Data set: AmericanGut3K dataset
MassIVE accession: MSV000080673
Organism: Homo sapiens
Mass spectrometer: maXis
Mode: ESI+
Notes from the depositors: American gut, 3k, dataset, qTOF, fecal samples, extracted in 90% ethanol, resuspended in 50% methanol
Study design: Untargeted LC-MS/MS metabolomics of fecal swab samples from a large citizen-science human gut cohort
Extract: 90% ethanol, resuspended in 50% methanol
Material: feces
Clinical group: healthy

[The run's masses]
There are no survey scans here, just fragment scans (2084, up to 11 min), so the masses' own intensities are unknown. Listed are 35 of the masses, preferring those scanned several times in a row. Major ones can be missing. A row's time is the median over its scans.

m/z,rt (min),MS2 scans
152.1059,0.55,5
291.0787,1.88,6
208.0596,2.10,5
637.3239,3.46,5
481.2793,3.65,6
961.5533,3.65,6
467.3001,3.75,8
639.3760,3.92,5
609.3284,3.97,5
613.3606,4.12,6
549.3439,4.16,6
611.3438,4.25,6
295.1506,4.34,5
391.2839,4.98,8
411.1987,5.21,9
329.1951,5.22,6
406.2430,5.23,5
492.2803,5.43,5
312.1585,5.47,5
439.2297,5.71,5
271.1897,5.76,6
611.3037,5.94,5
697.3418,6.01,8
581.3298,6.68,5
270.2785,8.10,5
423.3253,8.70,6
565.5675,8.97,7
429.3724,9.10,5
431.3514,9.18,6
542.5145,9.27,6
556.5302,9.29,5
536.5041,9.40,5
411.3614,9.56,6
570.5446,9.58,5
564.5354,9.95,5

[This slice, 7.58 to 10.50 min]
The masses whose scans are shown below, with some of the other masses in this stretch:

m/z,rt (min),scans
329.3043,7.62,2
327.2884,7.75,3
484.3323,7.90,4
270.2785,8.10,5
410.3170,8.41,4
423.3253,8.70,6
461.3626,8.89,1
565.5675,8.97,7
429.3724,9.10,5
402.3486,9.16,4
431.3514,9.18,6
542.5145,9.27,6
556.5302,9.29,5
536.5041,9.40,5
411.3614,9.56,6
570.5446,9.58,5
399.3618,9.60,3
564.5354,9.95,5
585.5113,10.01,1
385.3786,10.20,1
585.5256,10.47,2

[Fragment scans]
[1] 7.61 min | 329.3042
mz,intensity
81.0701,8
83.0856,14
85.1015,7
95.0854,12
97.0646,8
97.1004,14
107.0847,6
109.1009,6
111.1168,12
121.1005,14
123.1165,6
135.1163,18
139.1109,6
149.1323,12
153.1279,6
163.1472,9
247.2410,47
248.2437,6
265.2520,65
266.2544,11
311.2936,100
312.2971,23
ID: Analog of Methyl 12-hydroxyoctadecanoate (CCCCCCC(O)CCCCCCCCCCC(=O)OC); mass difference +14.0157, +CH2. That gives C20H40O3 ([M+H]+). Likely change: one more CH2 (methylated form or homolog). The formula is firmer than the structure.
Peak formulas, by exact mass: m/z 81.0701 C6H9+ | m/z 83.0856 C6H11+ | m/z 85.1015 C6H13+ | m/z 95.0854 C7H11+ | m/z 97.0646 C6H9O+ | m/z 97.1004 C7H13+ | m/z 107.0847 C8H11+ | m/z 109.1009 C8H13+ | m/z 111.1168 C8H15+ | m/z 121.1005 C9H13+ | m/z 123.1165 C9H15+ | m/z 135.1163 C10H15+ | m/z 139.1109 C9H15O+ | m/z 149.1323 C11H17+ | m/z 163.1472 C12H19+ | m/z 247.2410 C18H31+ | m/z 265.2520 C18H33O+ | m/z 311.2936 C20H39O2+ (H2O lost)

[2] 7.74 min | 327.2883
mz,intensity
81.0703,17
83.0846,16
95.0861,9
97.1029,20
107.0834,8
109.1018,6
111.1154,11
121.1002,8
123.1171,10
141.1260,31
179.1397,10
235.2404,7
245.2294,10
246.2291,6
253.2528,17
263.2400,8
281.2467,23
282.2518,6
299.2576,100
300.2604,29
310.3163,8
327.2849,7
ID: Likely formula C20H38O3 ([M+H]+, ion C20H39O3+).
Peak formulas, by exact mass: m/z 81.0703 C6H9+ | m/z 83.0846 C6H11+ | m/z 95.0861 C7H11+ | m/z 109.1018 C8H13+ | m/z 111.1154 C8H15+ | m/z 121.1002 C9H13+ | m/z 123.1171 C9H15+ | m/z 141.1260 C9H17O+ (C11H22O2 lost) | m/z 235.2404 C17H31+ (C3H8O3 lost) | m/z 253.2528 C17H33O+ (C3H6O2 lost) | m/z 281.2467 C18H33O2+ (C2H6O lost) | m/z 299.2576 C18H35O3+ (C2H4 lost) | m/z 327.2849 precursor
Chance of each structure for C20H38O3 [M+H]+: ethyl 10-oxooctadecanoate, CCCCCCCCC(=O)CCCCCCCCC(=O)OCC 0.25 | something else 0.75

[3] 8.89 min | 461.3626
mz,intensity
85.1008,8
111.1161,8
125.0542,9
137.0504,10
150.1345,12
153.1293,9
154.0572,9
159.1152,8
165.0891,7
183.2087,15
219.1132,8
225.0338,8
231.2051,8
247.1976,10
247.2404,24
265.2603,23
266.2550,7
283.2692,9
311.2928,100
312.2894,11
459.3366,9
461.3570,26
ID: Tentative composition C29H49O4+.
Peak formulas, by exact mass: m/z 85.1008 C6H13+ | m/z 111.1161 C8H15+ | m/z 159.1152 C12H15+ | m/z 247.2404 C18H31+ | m/z 311.2928 C20H39O2+ (C9H10O2 lost) | m/z 461.3570 precursor

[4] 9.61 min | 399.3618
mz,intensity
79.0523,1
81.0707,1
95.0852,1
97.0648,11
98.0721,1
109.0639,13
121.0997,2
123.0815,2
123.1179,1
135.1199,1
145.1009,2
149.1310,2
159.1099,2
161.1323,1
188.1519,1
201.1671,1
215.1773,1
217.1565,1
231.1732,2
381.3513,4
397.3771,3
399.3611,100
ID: Ion formula C28H47O+; adduct and structure open. Likely class: Steroids and steroid derivatives.
Peak formulas, by exact mass: m/z 95.0852 C7H11+ | m/z 97.0648 C6H9O+ | m/z 109.0639 C7H9O+ | m/z 121.0997 C9H13+ | m/z 145.1009 C11H13+ | m/z 149.1310 C11H17+ | m/z 161.1323 C12H17+ | m/z 215.1773 C16H23+ (C12H24O lost) | m/z 217.1565 C15H21O+ (C13H26 lost) | m/z 231.1732 C16H23O+ (C12H24 lost) | m/z 381.3513 C28H45+ (H2O lost) | m/z 399.3611 precursor

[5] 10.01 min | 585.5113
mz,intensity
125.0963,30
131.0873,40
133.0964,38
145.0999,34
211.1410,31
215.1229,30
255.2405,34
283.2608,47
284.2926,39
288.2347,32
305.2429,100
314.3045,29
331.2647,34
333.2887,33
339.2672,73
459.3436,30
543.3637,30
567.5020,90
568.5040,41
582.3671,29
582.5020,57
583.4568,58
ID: Precursor loses H2O to 567.5020. Low-mass fragments fit 145.0999 C11H13+, 133.0964 C5H13N2O2+, 125.0963 C8H13O+. No confident formula. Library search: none.

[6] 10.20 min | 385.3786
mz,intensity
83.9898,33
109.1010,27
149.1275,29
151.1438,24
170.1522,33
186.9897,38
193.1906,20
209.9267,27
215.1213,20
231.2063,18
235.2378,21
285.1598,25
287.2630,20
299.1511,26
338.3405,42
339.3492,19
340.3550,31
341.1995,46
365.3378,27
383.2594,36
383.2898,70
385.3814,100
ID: Precursor loses CH3NO to 340.3550. Low-mass fragments fit 149.1275 C6H17N2O2+, 109.1010 C8H13+. No confident formula. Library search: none.

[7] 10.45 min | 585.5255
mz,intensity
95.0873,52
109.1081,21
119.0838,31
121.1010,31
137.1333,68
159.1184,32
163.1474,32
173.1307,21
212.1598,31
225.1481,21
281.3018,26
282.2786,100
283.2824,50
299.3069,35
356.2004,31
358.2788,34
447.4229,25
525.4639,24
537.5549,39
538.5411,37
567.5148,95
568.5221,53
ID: Precursor loses H2O to 567.5148. Low-mass fragments fit 163.1474 C12H19+, 121.1010 C9H13+. No confident formula. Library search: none.

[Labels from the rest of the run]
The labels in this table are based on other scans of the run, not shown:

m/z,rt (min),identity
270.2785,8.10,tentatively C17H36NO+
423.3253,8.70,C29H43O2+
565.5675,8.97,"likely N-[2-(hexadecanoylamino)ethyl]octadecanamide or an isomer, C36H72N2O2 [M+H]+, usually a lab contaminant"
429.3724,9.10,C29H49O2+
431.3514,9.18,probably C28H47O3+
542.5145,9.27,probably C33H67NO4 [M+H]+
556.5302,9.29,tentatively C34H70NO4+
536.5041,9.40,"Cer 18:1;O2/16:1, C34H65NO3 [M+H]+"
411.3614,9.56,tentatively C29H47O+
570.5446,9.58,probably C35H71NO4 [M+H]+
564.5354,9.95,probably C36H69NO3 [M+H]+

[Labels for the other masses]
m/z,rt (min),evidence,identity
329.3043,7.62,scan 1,probably C20H40O3 [M+H]+
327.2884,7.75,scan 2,probably C20H38O3 [M+H]+
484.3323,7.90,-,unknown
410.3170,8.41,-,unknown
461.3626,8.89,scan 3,tentatively C29H49O4+
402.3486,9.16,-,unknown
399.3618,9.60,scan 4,C28H47O+
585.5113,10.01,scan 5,unknown
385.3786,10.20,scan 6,unknown
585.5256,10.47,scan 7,unknown